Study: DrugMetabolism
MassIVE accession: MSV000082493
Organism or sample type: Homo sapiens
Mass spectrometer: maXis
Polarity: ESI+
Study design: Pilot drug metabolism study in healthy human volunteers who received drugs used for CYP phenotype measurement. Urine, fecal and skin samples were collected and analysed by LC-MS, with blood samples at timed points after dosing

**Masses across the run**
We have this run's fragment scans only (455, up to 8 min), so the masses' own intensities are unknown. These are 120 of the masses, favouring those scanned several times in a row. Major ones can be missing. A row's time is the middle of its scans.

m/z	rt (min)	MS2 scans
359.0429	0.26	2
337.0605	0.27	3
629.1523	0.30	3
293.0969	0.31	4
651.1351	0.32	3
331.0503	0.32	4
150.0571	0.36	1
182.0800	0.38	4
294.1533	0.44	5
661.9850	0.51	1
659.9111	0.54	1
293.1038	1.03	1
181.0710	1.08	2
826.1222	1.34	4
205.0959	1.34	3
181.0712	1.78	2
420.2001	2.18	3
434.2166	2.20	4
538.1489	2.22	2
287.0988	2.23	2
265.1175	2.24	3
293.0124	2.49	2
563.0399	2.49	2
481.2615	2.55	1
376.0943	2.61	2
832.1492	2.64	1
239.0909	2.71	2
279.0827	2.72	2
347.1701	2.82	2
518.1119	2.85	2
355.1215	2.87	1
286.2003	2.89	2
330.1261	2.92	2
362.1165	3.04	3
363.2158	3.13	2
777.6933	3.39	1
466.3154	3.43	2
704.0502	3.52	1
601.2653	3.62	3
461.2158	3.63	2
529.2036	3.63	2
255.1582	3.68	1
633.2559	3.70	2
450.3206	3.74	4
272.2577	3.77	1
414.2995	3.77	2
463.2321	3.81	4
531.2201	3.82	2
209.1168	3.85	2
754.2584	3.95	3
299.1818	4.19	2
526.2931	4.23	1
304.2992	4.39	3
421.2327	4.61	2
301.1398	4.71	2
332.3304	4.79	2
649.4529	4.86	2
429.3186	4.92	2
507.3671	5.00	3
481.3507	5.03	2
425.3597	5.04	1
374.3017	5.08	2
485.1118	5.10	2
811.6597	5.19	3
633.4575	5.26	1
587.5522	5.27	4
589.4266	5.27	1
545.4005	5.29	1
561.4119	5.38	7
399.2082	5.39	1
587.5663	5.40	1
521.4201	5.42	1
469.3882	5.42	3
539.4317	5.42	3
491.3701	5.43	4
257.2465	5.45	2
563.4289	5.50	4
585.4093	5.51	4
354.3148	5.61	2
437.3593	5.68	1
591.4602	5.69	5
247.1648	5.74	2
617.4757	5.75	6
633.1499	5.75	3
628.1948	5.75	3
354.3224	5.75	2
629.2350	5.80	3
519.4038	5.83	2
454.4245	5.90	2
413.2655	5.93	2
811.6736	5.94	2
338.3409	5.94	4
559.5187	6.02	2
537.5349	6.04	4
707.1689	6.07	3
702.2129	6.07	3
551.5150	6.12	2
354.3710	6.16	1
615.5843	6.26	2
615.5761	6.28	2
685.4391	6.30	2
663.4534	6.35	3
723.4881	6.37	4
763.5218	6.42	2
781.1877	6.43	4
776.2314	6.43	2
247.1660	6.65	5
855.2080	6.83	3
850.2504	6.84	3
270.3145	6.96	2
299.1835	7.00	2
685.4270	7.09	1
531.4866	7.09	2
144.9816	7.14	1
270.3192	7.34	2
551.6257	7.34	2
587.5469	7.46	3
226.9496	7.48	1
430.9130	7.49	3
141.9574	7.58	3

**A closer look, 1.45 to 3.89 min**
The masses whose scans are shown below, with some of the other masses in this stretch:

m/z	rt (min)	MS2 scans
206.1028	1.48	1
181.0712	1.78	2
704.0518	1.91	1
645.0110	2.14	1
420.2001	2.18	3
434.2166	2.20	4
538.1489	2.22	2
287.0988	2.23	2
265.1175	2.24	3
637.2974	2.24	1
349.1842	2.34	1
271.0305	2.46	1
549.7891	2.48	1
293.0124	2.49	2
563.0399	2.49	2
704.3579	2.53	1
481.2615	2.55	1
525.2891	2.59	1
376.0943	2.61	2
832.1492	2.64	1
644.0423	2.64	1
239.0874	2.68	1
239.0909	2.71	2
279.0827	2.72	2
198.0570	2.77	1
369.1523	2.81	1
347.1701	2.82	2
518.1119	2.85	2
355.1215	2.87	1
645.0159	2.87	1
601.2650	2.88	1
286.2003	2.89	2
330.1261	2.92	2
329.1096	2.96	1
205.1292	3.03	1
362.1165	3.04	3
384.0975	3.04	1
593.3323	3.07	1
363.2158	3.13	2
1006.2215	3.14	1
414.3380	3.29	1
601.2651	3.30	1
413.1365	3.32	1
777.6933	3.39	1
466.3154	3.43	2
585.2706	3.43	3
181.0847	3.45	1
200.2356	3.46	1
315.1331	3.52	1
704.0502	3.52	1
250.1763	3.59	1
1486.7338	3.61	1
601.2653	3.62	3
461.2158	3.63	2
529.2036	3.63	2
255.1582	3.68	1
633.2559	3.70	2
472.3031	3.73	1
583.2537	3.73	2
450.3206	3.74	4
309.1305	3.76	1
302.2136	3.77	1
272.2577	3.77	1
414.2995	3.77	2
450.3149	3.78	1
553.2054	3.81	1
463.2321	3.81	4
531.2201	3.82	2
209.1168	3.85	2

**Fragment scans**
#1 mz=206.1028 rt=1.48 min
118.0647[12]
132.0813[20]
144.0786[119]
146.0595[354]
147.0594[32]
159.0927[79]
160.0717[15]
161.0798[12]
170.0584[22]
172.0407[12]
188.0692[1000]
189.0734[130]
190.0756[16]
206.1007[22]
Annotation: Ion formula probably C8H16NO5+. A better scan would help confirm this.

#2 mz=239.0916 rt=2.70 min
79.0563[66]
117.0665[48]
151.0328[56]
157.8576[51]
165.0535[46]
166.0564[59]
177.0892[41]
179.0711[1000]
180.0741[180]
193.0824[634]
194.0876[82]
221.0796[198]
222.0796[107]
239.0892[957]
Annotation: C12H15O5+; most likely C12H14O5 as [M+H]+. No structure assigned. A better scan would help confirm this.
Peak assignments: 165.0535 = C9H9O3+; 177.0892 = C11H13O2+; 179.0711 = C10H11O3+; 221.0796 = C12H13O4+; 239.0892 = precursor
Possible structures for C12H14O5 [M+H]+ (probability): 3-carboxy-4-methyl-5-propylene-2-furanpropanoic acid, CC=Cc1oc(CCC(=O)O)c(C(=O)O)c1C (0.19); 3,4-dimethyl-5-carboxyethyl-2-furanacrylic acid, Cc1c(C=CC(=O)O)oc(CCC(=O)O)c1C (0.04); none of these (0.77)

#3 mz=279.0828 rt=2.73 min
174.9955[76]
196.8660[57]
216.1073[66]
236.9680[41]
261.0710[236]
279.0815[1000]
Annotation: Ion formula probably C12H16NaO6+. A better scan would help confirm this.

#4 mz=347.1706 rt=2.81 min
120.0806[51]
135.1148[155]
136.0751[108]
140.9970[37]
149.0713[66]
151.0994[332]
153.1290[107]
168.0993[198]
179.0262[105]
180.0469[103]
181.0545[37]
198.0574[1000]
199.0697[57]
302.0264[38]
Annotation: Ion formula probably C16H27O8+. A better scan would help confirm this. Some main peaks are unassigned, so the spectrum may be mixed.

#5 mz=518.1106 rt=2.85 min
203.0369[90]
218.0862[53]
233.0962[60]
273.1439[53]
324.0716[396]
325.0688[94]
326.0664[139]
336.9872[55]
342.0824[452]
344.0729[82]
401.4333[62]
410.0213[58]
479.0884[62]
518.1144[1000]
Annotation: Ion formula probably C24H22ClFN3O7+.
Peak assignments: 410.0213 = C21H10ClFNO5+; 518.1144 = precursor
Possible structures for C24H21ClFN3O7 [M+H]+ (probability): 1-hydroxymidazolam beta-glucuronide, O=C(O)C1OC(OCc2ncc3n2-c2ccc(Cl)cc2C(c2ccccc2F)=NC3)C(O)C(O)C1O (0.40); 4-hydroxymidazolam beta-glucuronide, Cc1ncc2n1-c1ccc(Cl)cc1C(c1ccccc1F)=NC2OC1OC(C(=O)O)C(O)C(O)C1O (0.07); none of these (0.53)

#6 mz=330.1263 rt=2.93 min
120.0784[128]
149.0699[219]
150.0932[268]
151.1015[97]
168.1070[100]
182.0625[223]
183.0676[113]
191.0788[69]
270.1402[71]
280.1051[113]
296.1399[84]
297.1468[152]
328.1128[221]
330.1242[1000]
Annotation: Likely Ufiprazole, COc1ccc2nc(SCc3ncc(C)c(OC)c3C)[nH]c2c1 (C17H19N3O2S, [M+H]+).
Peak assignments: 149.0699 = C8H9N2O+ from *c1nc2ccc(OC)cc2[nH]1; 182.0625 = C9H12NOS+ from *SCc1ncc(C)c(OC)c1C; 191.0788 = C10H11N2O2+; 280.1051 = C16H14N3O2+; 296.1399 = C17H18N3O2+; 330.1242 = precursor
Possible structures for C17H19N3O2S [M+H]+ (probability): Ufiprazole, COc1ccc2nc(SCc3ncc(C)c(OC)c3C)[nH]c2c1 (0.88); none of these (0.12)

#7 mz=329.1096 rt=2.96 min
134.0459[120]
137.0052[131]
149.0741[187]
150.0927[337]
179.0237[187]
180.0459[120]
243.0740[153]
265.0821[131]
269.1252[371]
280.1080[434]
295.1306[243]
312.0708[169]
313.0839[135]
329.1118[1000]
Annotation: Formula: undetermined. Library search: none.

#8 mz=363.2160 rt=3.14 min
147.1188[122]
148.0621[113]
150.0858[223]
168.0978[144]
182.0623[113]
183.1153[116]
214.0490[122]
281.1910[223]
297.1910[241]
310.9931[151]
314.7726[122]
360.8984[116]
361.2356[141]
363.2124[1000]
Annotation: Composition C21H31O5+; not identified further. A better scan would help confirm this.

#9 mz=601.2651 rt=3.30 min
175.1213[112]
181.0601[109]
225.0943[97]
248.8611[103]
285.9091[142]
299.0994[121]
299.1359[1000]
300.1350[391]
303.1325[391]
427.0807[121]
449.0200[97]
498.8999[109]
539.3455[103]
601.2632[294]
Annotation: Ion formula probably C33H37N4O7+. A better scan would help confirm this.
Peak assignments: 175.1213 = C11H15N2+; 181.0601 = C8H9N2O3+; 303.1325 = C16H19N2O4+; 427.0807 = C25H15O7+; 601.2632 = precursor

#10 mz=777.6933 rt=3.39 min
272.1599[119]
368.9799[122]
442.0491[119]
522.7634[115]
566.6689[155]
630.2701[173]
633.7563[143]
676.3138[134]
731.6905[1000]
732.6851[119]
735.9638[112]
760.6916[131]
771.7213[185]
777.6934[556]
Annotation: Composition C47H94NaO6+; not identified further. A better scan would help confirm this.

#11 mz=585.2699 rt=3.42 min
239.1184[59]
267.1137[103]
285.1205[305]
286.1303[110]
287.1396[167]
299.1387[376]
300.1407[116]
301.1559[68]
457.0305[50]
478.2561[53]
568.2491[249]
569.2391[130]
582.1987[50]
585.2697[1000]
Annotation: Ion formula probably C33H37N4O6+. Likely class: Tetrapyrroles and derivatives.
Peak assignments: 239.1184 = C15H15N2O+; 569.2391 = C32H33N4O6+; 585.2697 = precursor
Possible structures for C33H36N4O6 [M+H]+ (probability): C=CC1=C(C)C(=O)NC1=Cc1[nH]c(Cc2[nH]c(C=C3NC(=O)C(C)=C3C=C)c(C)c2CCC(=O)O)c(CCC(=O)O)c1C (0.08); C=Cc1c(O)[nH]c(=Cc2[nH]c(Cc3[nH]c(C=c4[nH]c(O)c(C=C)c4=C)c(C)c3CCC(=O)O)c(CCC(=O)O)c2C)c1=C (0.04); C=C=c1c(C)c(O)[nH]c1=Cc1[nH]c(Cc2[nH]c(C=c3[nH]c(O)c(C)c3=C=C)c(C)c2CCC(=O)O)c(CCC(=O)O)c1C (0.03); none of these (0.85)

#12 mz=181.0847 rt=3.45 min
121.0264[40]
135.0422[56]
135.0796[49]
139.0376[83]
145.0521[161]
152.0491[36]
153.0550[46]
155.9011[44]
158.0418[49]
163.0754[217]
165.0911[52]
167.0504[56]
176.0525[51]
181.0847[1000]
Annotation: C10H13O3+; most likely C10H12O3 as [M+H]+. No structure assigned.
Peak assignments: 121.0264 = C7H5O2+; 135.0422 = C8H7O2+; 135.0796 = C9H11O+; 139.0376 = C7H7O3+; 153.0550 = C8H9O3+; 163.0754 = C10H11O2+; 181.0847 = precursor
Possible structures for C10H12O3 [M+H]+ (probability): 1-(2,4-Dihydroxyphenyl)-1-butanone, CCCC(=O)c1ccc(O)cc1O (0.14); 2-methyl-3,6,7,8-tetrahydro-2H-chromene-4,5-dione, CC1CC(=O)C2=C(CCCC2=O)O1 (0.05); 2-(1-hydroxypropyl)-5-methylcyclohexa-2,5-diene-1,4-dione, CCC(O)C1=CC(=O)C(C)=CC1=O (0.05); none of these (0.76)

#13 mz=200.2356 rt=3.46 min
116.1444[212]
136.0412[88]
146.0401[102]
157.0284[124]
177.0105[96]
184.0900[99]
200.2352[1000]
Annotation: Ion formula probably C13H30N+. A better scan would help confirm this.

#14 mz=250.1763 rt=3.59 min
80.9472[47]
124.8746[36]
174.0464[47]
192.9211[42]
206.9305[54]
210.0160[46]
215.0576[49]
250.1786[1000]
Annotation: Composition C13H25NNaO2+; not identified further. This ion alone may not settle the call.

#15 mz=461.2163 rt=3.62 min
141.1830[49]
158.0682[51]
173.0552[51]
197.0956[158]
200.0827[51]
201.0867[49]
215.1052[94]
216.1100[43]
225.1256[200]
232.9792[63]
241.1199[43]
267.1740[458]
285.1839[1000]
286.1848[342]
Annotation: C25H33O8+; most likely C25H32O8 as [M+H]+. No structure assigned.
Peak assignments: 197.0956 = C14H13O+; 215.1052 = C14H15O2+; 225.1256 = C16H17O+; 241.1199 = C16H17O2+; 267.1740 = C19H23O+; 285.1839 = C19H25O2+

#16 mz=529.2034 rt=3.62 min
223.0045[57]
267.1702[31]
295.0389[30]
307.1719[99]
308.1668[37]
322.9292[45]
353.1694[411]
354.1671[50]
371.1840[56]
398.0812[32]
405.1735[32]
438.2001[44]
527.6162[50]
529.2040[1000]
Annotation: Ion formula probably C26H34NaO10+.
Peak assignments: 267.1702 = C17H24NaO+; 295.0389 = C11H12NaO8+; 307.1719 = C14H27O7+; 353.1694 = C20H26NaO4+; 529.2040 = precursor

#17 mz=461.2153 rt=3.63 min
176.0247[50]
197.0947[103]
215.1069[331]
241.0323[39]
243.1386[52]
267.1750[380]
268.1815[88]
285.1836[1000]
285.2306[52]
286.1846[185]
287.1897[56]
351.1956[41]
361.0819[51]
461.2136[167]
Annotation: C25H33O8+; most likely C25H32O8 as [M+H]+. No structure assigned.
Peak assignments: 197.0947 = C14H13O+; 215.1069 = C14H15O2+; 243.1386 = C16H19O2+; 267.1750 = C19H23O+; 285.1836 = C19H25O2+; 351.1956 = C23H27O3+; 461.2136 = precursor

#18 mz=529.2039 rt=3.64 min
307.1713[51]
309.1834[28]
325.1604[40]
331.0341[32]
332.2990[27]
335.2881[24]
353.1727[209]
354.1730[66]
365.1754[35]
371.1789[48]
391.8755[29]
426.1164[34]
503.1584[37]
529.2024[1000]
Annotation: Ion formula probably C26H34NaO10+.

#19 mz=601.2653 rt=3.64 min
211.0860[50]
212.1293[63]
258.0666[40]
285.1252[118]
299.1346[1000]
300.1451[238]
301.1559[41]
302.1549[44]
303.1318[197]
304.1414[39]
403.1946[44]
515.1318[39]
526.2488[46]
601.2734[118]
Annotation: C33H37N4O7+; most likely C33H36N4O7 as [M+H]+. No structure assigned. Likely class: Tetrapyrroles and derivatives.
Peak assignments: 211.0860 = C13H11N2O+; 285.1252 = C21H17O+; 302.1549 = C21H20NO+; 403.1946 = C20H27N4O5+

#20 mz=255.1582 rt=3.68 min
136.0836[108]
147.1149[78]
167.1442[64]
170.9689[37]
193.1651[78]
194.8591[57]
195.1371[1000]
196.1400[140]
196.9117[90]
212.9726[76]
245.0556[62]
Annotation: Composition C12H24NaO4+; not identified further. A better scan would help confirm this.
Peak assignments: 195.1371 = C12H19O2+

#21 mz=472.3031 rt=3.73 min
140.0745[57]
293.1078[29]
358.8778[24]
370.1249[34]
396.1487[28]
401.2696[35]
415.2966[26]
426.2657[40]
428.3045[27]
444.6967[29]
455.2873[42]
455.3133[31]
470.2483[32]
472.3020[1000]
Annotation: Composition C26H43NNaO5+; not identified further. This ion alone may not settle the call.

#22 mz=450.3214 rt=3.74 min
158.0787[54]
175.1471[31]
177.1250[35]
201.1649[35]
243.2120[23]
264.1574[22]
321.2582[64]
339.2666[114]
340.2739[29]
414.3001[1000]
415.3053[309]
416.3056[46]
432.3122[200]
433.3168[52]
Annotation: Glycoursodeoxycholic acid, C26H43NO5, [M+H]+, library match (level 2). SMILES CC(CCC(=O)NCC(=O)O)C1CCC2C3C(O)CC4CC(O)CCC4(C)C3CCC12C Could also be Glycohyodeoxycholic acid (CC(CCC(=O)NCC(=O)O)C1CCC2C3CC(O)C4CC(O)CCC4(C)C3CCC12C). Class: Lipids and lipid-like molecules > Steroids and steroid derivatives.
Peak assignments: 175.1471 = C13H19+; 177.1250 = C12H17O+; 201.1649 = C15H21+; 321.2582 = C24H33+; 339.2666 = C24H35O+; 414.3001 = C26H40NO3+; 432.3122 = C26H42NO4+

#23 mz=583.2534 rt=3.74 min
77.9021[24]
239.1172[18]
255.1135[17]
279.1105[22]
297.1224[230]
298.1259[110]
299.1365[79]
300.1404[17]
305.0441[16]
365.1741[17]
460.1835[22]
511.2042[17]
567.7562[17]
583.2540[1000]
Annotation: Ion formula probably C33H35N4O6+.
Peak assignments: 239.1172 = C15H15N2O+; 297.1224 = C17H17N2O3+; 460.1835 = C26H26N3O5+; 583.2540 = precursor
Possible structures for C33H34N4O6 [M+H]+ (probability): C=CC1=C(C)C(=O)NC1=Cc1[nH]c(Cc2[nH]c3c(c2CCC(=O)O)C(C)C2=C(C=C)C(=O)NC2=C3)c(CCC(=O)O)c1C (0.20); none of these (0.80)

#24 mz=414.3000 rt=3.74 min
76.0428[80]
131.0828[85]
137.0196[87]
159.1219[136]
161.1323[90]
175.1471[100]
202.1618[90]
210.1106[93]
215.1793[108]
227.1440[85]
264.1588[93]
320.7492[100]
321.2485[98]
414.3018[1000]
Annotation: Composition C26H40NO3+; not identified further. A better scan would help confirm this.

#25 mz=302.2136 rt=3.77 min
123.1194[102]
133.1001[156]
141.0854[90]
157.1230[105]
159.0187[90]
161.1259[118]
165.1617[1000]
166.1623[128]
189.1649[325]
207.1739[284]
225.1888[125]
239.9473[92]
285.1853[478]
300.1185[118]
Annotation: Composition C16H32NO2S+; not identified further. A better scan would help confirm this.
Peak assignments: 133.1001 = C10H13+; 157.1230 = C9H17O2+; 165.1617 = C12H21+; 207.1739 = C14H23O+; 285.1853 = C16H29O2S+

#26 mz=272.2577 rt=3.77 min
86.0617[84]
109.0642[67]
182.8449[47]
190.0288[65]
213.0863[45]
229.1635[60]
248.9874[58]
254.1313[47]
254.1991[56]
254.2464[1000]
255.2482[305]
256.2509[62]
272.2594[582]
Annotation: Composition C16H34NO2+; not identified further. A better scan would help confirm this.
Peak assignments: 109.0642 = C7H9O+; 254.2464 = C16H32NO+; 272.2594 = precursor

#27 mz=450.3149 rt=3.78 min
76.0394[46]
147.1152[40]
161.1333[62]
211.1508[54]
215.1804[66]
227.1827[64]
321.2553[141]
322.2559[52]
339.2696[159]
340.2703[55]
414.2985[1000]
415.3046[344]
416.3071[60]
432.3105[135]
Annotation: Ion formula probably C33H40N+. Possibly formed in the source.

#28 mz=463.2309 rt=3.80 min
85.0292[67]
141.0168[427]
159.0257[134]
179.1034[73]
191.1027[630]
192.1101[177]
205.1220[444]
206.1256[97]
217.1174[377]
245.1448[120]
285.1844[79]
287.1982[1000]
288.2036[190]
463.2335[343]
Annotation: Composition C25H35O8+; not identified further. A better scan would help confirm this.
Peak assignments: 85.0292 = C4H5O2+; 141.0168 = C6H5O4+; 205.1220 = C13H17O2+; 285.1844 = C19H25O2+; 287.1982 = C19H27O2+; 463.2335 = precursor

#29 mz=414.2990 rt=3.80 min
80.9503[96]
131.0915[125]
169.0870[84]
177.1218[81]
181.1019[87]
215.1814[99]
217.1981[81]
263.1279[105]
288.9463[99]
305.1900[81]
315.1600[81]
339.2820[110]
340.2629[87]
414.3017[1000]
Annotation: Composition C26H40NO3+; not identified further. A better scan would help confirm this.

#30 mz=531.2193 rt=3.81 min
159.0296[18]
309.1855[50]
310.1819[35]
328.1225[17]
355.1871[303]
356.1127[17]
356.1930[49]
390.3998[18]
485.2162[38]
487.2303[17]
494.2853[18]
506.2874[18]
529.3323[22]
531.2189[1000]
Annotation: Ion formula probably C26H36NaO10+.
Peak assignments: 159.0296 = C6H7O5+; 309.1855 = C21H25O2+; 355.1871 = C20H28NaO4+; 485.2162 = C25H34NaO8+; 487.2303 = C25H36NaO8+; 531.2189 = precursor

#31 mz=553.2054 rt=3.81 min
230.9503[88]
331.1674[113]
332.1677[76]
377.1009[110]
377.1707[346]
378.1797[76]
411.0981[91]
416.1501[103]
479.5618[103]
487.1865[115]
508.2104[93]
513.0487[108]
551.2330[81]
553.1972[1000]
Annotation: Neutral losses: C6H8O6 to 377.1707. Formula: undetermined. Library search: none.

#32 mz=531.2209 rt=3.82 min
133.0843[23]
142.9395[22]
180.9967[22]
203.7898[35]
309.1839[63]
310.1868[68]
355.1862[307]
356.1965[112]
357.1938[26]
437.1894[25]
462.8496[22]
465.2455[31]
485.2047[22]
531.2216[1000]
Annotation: Ion formula probably C26H36NaO10+. A better scan would help confirm this.
Peak assignments: 133.0843 = C6H13O3+; 180.9967 = C4H5O8+; 355.1862 = C20H28NaO4+; 531.2216 = precursor

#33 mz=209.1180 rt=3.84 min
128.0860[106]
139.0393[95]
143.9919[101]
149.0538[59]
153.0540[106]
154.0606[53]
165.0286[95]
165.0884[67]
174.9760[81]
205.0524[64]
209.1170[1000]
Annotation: Composition C12H17O3+; not identified further. A better scan would help confirm this.

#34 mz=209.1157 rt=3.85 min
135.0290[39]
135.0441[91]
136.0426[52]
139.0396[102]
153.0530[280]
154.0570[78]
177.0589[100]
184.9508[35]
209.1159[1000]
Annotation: C12H17O3+; most likely C12H16O3 as [M+H]+. No structure assigned. A better scan would help confirm this.
Peak assignments: 135.0441 = C8H7O2+; 139.0396 = C7H7O3+; 153.0530 = C8H9O3+; 209.1159 = precursor

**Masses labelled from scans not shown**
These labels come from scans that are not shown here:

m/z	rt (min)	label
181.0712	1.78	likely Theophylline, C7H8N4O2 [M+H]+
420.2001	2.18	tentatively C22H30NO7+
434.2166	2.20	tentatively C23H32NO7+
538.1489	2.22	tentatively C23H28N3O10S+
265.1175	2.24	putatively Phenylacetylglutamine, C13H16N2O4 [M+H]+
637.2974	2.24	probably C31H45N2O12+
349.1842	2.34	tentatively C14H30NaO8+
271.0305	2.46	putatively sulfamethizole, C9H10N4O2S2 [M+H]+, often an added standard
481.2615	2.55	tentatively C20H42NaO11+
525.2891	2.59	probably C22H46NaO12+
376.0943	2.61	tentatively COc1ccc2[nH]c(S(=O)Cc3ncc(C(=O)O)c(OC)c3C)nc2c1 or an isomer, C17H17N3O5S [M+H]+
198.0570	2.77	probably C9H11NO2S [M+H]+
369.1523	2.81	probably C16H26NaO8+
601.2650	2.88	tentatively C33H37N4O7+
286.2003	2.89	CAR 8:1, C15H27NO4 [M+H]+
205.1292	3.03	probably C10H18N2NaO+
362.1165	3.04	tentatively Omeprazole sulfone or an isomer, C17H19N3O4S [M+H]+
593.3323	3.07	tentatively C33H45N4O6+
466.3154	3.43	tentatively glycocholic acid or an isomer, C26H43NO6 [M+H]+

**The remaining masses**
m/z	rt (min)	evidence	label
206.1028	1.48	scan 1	tentatively C8H16NO5+
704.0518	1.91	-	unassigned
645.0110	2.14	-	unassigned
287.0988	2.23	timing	probably [M+Na]+ of the molecule that gives 265.1175 (putatively Phenylacetylglutamine)
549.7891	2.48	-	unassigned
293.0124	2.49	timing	probably [M+Na]+ of the molecule that gives 271.0305 (putatively sulfamethizole), often an added standard
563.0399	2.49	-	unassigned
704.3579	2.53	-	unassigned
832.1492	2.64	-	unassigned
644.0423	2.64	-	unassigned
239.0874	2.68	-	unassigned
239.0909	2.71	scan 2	probably C12H14O5 [M+H]+
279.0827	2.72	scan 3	tentatively C12H16NaO6+
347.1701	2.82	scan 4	tentatively C16H27O8+ (the spectrum may be mixed)
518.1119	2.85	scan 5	tentatively C24H22ClFN3O7+
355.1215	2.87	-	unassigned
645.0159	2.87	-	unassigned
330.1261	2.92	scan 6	likely Ufiprazole, C17H19N3O2S [M+H]+
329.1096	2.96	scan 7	unassigned
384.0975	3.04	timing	probably [M+Na]+ of the molecule that gives 362.1165 (tentatively Omeprazole sulfone or an isomer)
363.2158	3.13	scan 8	probably C21H31O5+
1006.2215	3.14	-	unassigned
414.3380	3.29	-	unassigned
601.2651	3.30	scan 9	tentatively C33H37N4O7+
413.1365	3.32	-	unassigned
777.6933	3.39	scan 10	probably C47H94NaO6+
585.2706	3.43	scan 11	tentatively C33H37N4O6+
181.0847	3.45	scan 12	probably C10H12O3 [M+H]+
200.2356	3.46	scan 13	tentatively C13H30N+
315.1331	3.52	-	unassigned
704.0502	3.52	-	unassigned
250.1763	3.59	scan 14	probably C13H25NNaO2+
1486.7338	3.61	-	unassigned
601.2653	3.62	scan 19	probably C33H36N4O7 [M+H]+
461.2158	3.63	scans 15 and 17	probably C25H32O8 [M+H]+
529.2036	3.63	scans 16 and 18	tentatively C26H34NaO10+
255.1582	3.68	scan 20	probably C12H24NaO4+
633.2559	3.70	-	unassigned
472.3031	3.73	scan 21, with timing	probably [M+Na]+ of the molecule that gives 450.3206 (putatively Glycoursodeoxycholic acid or an isomer)
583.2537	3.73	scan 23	tentatively C33H35N4O6+
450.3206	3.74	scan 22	putatively Glycoursodeoxycholic acid or an isomer, C26H43NO5 [M+H]+
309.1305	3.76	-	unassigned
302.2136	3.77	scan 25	probably C16H32NO2S+
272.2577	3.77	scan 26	probably C16H34NO2+
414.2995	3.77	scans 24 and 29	probably C26H40NO3+
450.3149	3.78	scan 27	tentatively C33H40N+
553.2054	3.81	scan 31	unassigned
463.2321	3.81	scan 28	probably C25H35O8+
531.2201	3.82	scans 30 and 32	tentatively C26H36NaO10+
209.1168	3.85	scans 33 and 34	probably C12H16O3 [M+H]+

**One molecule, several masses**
- At 2.24 min, 2 masses probably come from one molecule, putatively Phenylacetylglutamine (C13H16N2O4): 265.1175 [M+H]+ and 287.0988 [M+Na]+.
- At 2.46 min, 2 masses probably come from one molecule, putatively sulfamethizole (C9H10N4O2S2), often an added standard: 271.0305 [M+H]+ and 293.0124 [M+Na]+.
- At 3.04 min, 2 masses probably come from one molecule, tentatively Omeprazole sulfone or an isomer (C17H19N3O4S): 362.1165 [M+H]+ and 384.0975 [M+Na]+.
- At 3.74 min, 2 masses probably come from one molecule, putatively Glycoursodeoxycholic acid or an isomer (C26H43NO5): 450.3206 [M+H]+ and 472.3031 [M+Na]+.